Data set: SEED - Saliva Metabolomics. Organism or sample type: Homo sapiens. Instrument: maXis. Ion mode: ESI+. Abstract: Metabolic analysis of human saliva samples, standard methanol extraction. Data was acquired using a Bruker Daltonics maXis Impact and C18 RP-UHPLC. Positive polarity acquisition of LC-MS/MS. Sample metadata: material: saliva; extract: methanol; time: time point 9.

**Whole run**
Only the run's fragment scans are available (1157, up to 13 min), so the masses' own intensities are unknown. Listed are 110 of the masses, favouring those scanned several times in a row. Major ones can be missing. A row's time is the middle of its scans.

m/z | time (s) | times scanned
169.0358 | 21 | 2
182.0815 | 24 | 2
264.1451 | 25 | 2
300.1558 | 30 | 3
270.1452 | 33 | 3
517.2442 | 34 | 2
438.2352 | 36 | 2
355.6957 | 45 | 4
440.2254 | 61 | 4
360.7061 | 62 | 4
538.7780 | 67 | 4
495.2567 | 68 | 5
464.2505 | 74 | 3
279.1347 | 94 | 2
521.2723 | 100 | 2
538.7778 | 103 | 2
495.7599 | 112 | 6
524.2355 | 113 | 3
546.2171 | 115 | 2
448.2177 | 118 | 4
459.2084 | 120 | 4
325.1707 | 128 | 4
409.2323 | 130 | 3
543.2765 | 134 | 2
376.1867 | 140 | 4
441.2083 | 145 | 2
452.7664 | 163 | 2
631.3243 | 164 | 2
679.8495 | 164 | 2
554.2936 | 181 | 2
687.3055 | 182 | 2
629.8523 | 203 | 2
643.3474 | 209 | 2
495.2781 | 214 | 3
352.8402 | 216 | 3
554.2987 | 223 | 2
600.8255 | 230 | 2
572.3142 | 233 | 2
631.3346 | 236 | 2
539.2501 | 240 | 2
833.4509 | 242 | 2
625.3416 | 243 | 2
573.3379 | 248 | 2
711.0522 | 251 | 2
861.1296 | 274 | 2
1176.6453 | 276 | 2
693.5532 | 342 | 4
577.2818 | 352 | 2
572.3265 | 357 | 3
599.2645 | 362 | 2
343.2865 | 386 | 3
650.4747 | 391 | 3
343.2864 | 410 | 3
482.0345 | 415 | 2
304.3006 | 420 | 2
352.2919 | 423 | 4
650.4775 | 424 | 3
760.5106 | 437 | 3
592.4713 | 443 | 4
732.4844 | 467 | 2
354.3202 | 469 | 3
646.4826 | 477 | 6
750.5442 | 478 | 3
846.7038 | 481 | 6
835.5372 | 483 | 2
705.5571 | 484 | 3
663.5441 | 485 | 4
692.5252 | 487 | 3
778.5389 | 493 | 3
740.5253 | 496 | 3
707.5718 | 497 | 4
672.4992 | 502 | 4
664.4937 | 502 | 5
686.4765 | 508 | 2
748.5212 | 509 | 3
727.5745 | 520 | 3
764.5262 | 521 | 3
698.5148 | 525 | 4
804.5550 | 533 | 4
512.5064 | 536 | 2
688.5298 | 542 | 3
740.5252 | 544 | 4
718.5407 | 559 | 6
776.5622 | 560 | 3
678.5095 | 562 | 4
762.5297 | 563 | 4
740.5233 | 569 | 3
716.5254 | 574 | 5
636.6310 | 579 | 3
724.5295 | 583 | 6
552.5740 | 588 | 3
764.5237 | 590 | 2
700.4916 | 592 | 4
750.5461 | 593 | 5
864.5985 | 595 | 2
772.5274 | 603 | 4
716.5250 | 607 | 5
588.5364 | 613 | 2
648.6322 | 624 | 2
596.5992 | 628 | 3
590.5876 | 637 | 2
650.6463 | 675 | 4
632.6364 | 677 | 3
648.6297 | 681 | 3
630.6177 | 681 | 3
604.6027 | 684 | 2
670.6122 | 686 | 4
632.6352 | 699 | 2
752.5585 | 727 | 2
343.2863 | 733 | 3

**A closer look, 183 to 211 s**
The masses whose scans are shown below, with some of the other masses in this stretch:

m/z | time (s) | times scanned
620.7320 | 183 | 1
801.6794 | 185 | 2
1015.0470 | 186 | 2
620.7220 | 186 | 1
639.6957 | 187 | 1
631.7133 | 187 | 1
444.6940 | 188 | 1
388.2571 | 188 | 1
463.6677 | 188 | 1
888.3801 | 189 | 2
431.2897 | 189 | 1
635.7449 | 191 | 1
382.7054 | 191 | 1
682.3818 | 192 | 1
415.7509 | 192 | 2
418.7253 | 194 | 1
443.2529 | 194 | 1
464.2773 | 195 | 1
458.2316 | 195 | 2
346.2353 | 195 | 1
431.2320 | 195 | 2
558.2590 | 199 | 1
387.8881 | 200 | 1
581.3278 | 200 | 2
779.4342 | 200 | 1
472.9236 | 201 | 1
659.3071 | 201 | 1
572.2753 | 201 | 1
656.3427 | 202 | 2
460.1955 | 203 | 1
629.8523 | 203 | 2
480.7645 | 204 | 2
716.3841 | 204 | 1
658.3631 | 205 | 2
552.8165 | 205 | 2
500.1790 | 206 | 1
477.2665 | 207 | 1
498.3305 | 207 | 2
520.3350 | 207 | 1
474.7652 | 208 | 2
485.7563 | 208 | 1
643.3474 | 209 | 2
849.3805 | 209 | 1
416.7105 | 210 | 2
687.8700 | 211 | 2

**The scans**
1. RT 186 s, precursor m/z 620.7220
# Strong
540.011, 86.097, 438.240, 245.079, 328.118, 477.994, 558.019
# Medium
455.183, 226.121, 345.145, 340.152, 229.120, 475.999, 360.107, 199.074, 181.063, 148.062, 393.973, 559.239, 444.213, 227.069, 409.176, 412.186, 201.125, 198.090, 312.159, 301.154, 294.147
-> Low-mass fragments fit 86.097 C5H12N+.

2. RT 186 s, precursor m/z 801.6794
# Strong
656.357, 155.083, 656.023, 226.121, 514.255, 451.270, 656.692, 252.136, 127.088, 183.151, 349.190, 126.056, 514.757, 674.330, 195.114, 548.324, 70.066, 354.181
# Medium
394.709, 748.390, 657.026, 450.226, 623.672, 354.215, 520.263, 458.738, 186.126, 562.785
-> Low-mass fragments fit 127.088 C6H11N2O+, 126.056 C6H8NO2+, 70.066 C4H8N+.

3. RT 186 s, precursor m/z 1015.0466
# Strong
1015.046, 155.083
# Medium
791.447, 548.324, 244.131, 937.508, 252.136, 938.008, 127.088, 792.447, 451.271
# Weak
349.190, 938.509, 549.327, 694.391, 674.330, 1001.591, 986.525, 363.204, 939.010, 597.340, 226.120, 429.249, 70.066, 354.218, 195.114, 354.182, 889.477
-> Low-mass fragments fit 127.088 C6H11N2O+, 70.066 C4H8N+.

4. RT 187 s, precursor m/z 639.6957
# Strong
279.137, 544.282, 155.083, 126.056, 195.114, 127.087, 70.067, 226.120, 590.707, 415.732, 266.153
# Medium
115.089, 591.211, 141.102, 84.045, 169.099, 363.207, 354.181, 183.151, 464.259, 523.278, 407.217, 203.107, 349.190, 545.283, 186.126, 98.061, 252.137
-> Low-mass fragments fit 127.087 C6H11N2O+, 126.056 C6H8NO2+, 98.061 C5H8NO+, 84.045 C4H6NO+.

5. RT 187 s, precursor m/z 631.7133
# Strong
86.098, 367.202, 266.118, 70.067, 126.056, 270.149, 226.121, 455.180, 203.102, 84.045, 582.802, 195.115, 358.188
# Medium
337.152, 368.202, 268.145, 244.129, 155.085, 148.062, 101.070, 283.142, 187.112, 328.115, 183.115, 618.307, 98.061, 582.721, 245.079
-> Low-mass fragments fit 126.056 C6H8NO2+, 98.061 C5H8NO+, 84.045 C4H6NO+.

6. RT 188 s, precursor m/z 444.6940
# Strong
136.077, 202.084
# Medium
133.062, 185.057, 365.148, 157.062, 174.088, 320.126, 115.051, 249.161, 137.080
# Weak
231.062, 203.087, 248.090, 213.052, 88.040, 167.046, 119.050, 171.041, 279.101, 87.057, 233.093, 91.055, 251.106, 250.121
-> Low-mass fragments fit 136.077 C8H10NO+, 88.040 C3H6NO2+.

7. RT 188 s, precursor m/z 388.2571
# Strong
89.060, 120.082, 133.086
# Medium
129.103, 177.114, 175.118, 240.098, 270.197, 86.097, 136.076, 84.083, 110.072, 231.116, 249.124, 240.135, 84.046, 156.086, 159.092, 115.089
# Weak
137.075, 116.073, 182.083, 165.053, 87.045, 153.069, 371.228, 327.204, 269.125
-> Tentative composition C16H38NO9+. The call may need more than this one scan. Estimated probability 0.61.
Assigned peaks: 87.045: C4H7O2+; 89.060: C4H9O2+; 133.086: C6H13O3+; 177.114: C8H17O4+; 327.204: C14H31O8+ (loss of C2H7NO); 371.228: C16H35O9+ (loss of NH3)

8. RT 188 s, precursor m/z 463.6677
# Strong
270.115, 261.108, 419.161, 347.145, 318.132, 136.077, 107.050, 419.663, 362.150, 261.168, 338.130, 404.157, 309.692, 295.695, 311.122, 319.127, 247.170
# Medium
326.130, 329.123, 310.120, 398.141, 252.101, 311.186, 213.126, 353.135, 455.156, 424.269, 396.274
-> Low-mass fragments fit 136.077 C8H10NO+, 107.050 C7H7O+.

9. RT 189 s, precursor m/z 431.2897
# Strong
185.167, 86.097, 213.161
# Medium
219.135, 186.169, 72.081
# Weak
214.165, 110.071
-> Ion C20H39N4O6+, likely [M+H]+ of C20H38N4O6; structure open. Estimated probability 0.83. Likely class: Polypeptides.
Assigned peaks: 72.081: C4H10N+; 86.097: C5H12N+; 110.071: C5H8N3+; 185.167: C10H21N2O+; 213.161: C11H21N2O2+; 219.135: C9H19N2O4+

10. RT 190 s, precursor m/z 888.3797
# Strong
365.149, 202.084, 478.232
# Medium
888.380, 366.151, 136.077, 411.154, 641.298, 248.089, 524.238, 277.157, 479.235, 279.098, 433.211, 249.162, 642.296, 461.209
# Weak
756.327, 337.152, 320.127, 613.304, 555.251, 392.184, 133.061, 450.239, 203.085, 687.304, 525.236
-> Ion C39H54N9O15+, likely [M+H]+ of C39H53N9O15; structure open. Estimated probability 0.83.
Structure candidates for C39H53N9O15 [M+H]+, most likely first: CC(C)CC(NC(=O)C(Cc1ccc(O)cc1)NC(=O)C(CC(N)=O)NC(=O)C(N)CO)C(=O)NC(Cc1ccc(O)cc1)C(=O)NC(CC(=O)O)C(=O)NC(CC(N)=O)C(=O)O (in silico), p=0.15; other, p=0.85
Assigned peaks: 133.061: C4H9N2O3+; 136.077: C8H10NO+; 249.162: C14H21N2O2+; 277.157: C15H21N2O3+; 888.380: precursor

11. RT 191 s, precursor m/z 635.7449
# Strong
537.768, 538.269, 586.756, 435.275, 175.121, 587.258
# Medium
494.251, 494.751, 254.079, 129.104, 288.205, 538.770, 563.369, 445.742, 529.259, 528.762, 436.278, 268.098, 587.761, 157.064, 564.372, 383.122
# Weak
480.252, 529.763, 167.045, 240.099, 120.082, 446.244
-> Mass differences fit H3PO4 to 537.768. Low-mass fragments fit 129.104 C6H13N2O+, 120.082 C8H10N+.

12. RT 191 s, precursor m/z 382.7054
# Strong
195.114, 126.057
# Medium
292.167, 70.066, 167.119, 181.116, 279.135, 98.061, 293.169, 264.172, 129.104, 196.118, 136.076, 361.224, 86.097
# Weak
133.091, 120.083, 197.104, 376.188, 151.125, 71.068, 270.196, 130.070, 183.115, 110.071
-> Low-mass fragments fit 167.119 C9H15N2O+, 129.104 C6H13N2O+, 98.061 C5H8NO+, 86.097 C5H12N+, 70.066 C4H8N+.

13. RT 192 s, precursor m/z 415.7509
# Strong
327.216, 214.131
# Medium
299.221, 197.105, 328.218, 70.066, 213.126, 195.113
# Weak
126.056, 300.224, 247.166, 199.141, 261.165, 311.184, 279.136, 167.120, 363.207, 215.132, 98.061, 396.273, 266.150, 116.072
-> Low-mass fragments fit 126.056 C6H8NO2+, 70.066 C4H8N+.

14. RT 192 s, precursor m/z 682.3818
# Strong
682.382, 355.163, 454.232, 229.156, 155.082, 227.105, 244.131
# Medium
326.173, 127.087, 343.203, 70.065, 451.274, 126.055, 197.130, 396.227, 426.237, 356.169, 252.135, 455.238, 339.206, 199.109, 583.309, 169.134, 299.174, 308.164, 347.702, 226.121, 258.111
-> Low-mass fragments fit 70.065 C4H8N+.

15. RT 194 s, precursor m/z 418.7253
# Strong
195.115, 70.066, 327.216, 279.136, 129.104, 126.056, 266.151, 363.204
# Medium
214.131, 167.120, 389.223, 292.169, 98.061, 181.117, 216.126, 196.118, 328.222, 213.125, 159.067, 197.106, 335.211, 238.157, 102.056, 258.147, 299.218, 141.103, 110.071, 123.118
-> Low-mass fragments fit 141.103 C7H13N2O+, 123.118 C9H15+, 110.071 C5H8N3+, 102.056 C4H8NO2+, 98.061 C5H8NO+, 70.066 C4H8N+.

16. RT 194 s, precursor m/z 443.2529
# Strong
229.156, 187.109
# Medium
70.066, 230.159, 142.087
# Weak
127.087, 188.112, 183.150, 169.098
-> Ion C20H35N4O7+, likely [M+H]+ of C20H34N4O7; structure open. Estimated probability 0.98.
Structure candidates for C20H34N4O7 [M+H]+, most likely first: CC(C)CC(NC(=O)C1CCCN1C(=O)C(NC(=O)C(N)CC(=O)O)C(C)C)C(=O)O (in silico), p=0.07; CCC(C)C(NC(=O)C1CCCN1C(=O)C(NC(=O)C(N)CC(=O)O)C(C)C)C(=O)O (in silico), p=0.04; other, p=0.89
Assigned peaks: 70.066: C4H8N+; 127.087: C6H11N2O+; 142.087: C7H12NO2+; 187.109: C8H15N2O3+; 229.156: C11H21N2O3+

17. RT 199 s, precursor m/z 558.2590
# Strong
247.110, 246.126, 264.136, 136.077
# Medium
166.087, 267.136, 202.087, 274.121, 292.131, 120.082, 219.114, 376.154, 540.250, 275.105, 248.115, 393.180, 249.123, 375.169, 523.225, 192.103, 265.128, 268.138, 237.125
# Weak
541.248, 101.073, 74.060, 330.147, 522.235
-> Ion C27H36N5O8+, likely [M+H]+ of C27H35N5O8; structure open. Estimated probability 0.98. Likely class: Polypeptides.
Structure candidates for C27H35N5O8 [M+H]+, most likely first: CC(O)C(NC(=O)C(Cc1ccc(O)cc1)NC(=O)C(N)CCC(N)=O)C(=O)NC(Cc1ccccc1)C(=O)O (in silico), p=0.21; other, p=0.79
Assigned peaks: 74.060: C3H8NO+; 120.082: C8H10N+; 136.077: C8H10NO+; 166.087: C9H12NO2+; 192.103: C11H14NO2+; 202.087: C12H12NO2+; 219.114: C12H15N2O2+; 237.125: C12H17N2O3+; 247.110: C13H15N2O3+; 249.123: C13H17N2O3+; 264.136: C13H18N3O3+; 267.136: C13H19N2O4+; 275.105: C14H15N2O4+; 292.131: C14H18N3O4+; 522.235: C27H32N5O6+ (loss of 2 H2O); 540.250: C27H34N5O7+ (loss of H2O)

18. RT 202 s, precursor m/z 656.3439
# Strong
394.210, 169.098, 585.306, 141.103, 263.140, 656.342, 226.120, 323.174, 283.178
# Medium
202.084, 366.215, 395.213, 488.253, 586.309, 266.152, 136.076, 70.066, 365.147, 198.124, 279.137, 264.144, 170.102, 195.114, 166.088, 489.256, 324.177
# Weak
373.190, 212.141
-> Ion C32H46N7O8+, likely [M+H]+ of C32H45N7O8; structure open. Estimated probability 0.93. Likely class: Polypeptides.
Structure candidates for C32H45N7O8 [M+H]+, most likely first: CC(N)C(=O)N1CCCC1C(=O)N1CCCC1C(=O)NC(CCC(N)=O)C(=O)N1CCCC1C(=O)NC(Cc1ccccc1)C(=O)O (in silico), p=0.22; other, p=0.78
Assigned peaks: 70.066: C4H8N+; 136.076: C8H10NO+; 141.103: C7H13N2O+; 166.088: C9H12NO2+; 169.098: C8H13N2O2+; 195.114: C10H15N2O2+; 198.124: C9H16N3O2+; 212.141: C10H18N3O2+; 226.120: C10H16N3O3+; 263.140: C14H19N2O3+; 283.178: C13H23N4O3+; 365.147: C16H21N4O6+; 394.210: C18H28N5O5+; 585.306: C29H41N6O7+ (loss of C3H5NO); 656.342: precursor

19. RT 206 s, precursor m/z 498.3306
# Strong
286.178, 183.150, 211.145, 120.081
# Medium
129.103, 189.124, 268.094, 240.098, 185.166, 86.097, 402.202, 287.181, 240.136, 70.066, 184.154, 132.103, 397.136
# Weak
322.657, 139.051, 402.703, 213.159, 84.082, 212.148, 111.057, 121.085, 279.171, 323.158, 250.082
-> Ion C24H44N5O6+, likely [M+H]+ of C24H43N5O6; structure open. Estimated probability 0.98. Likely class: Polypeptides.
Assigned peaks: 70.066: C4H8N+; 84.082: C5H10N+; 86.097: C5H12N+; 111.057: C5H7N2O+; 120.081: C8H10N+; 129.103: C6H13N2O+; 132.103: C6H14NO2+; 139.051: C6H7N2O2+; 183.150: C10H19N2O+; 185.166: C10H21N2O+; 189.124: C8H17N2O3+; 211.145: C11H19N2O2+; 240.098: C10H14N3O4+; 240.136: C11H18N3O3+; 268.094: C11H14N3O5+; 279.171: C15H23N2O3+; 286.178: C13H24N3O4+

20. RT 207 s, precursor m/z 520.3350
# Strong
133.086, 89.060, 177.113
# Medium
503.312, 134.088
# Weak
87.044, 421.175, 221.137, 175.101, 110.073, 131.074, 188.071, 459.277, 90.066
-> Tentative: undecaethylene glycol (C22H46O12, [M+NH4]+), OCCOCCOCCOCCOCCOCCOCCOCCOCCOCCOCCO, or a close isomer. Belongs to Organic oxygen compounds / Organooxygen compounds.
Assigned peaks: 87.044: C4H7O2+; 89.060: C4H9O2+; 133.086: C6H13O3+; 177.113: C8H17O4+

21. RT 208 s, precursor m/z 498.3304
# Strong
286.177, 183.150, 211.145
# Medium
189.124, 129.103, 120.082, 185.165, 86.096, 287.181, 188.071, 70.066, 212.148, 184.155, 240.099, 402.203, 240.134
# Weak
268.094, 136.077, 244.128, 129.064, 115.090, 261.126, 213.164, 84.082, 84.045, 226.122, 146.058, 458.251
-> Ion C24H44N5O6+, likely [M+H]+ of C24H43N5O6; structure open. Estimated probability 0.97. Likely class: Polypeptides.
Assigned peaks: 70.066: C4H8N+; 84.045: C4H6NO+; 84.082: C5H10N+; 86.096: C5H12N+; 120.082: C8H10N+; 129.103: C6H13N2O+; 183.150: C10H19N2O+; 185.165: C10H21N2O+; 188.071: C11H10NO2+; 189.124: C8H17N2O3+; 211.145: C11H19N2O2+; 213.164: C16H21+; 240.099: C10H14N3O4+; 240.134: C11H18N3O3+; 244.128: C5H18N5O6+; 268.094: C11H14N3O5+; 286.177: C13H24N3O4+

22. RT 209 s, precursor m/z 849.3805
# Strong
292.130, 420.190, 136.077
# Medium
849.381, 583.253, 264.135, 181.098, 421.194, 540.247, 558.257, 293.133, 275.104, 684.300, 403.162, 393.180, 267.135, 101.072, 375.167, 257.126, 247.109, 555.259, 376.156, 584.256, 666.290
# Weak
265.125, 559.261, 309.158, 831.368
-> Ion C41H53N8O12+, likely [M+H]+ of C41H52N8O12; structure open. Estimated probability 0.94.
Structure candidates for C41H52N8O12 [M+H]+, most likely first: CC(O)C(NC(=O)C(Cc1ccc(O)cc1)NC(=O)C(CCC(N)=O)NC(=O)C(CCC(N)=O)NC(=O)C(N)Cc1ccc(O)cc1)C(=O)NC(Cc1ccccc1)C(=O)O (in silico), p=0.19; other, p=0.81
Assigned peaks: 101.072: C4H9N2O+; 136.077: C8H10NO+; 181.098: C9H13N2O2+; 247.109: C13H15N2O3+; 264.135: C13H18N3O3+; 831.368: C41H51N8O11+ (loss of H2O); 849.381: precursor

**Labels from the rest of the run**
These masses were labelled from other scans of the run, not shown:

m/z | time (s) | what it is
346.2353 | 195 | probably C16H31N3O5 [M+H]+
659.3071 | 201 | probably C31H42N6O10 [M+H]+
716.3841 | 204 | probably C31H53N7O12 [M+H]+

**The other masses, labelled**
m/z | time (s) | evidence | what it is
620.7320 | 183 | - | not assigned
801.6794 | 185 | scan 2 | not assigned
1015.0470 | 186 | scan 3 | not assigned
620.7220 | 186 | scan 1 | not assigned
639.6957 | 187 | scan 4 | not assigned
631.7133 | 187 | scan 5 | not assigned
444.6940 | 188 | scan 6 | not assigned
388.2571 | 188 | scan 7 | tentatively C16H38NO9+
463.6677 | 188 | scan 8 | not assigned
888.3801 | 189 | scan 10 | probably C39H53N9O15 [M+H]+
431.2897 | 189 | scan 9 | probably C20H38N4O6 [M+H]+
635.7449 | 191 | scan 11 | not assigned
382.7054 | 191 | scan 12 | not assigned
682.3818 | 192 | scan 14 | not assigned
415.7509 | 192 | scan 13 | not assigned
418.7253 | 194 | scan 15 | not assigned
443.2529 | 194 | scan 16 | probably C20H34N4O7 [M+H]+
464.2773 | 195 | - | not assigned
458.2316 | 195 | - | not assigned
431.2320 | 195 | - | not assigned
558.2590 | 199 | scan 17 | probably C27H35N5O8 [M+H]+
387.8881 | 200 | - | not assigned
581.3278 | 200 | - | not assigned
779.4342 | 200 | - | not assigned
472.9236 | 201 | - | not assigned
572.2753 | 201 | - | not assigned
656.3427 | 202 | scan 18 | probably C32H45N7O8 [M+H]+
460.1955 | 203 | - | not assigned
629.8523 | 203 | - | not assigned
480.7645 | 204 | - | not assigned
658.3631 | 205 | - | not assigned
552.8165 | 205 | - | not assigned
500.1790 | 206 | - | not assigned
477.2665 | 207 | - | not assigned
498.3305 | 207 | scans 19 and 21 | probably C24H43N5O6 [M+H]+
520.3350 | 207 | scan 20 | tentatively undecaethylene glycol or an isomer, C22H46O12 [M+NH4]+, usually a lab contaminant
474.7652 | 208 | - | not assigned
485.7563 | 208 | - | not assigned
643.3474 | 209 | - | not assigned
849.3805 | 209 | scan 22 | probably C41H52N8O12 [M+H]+
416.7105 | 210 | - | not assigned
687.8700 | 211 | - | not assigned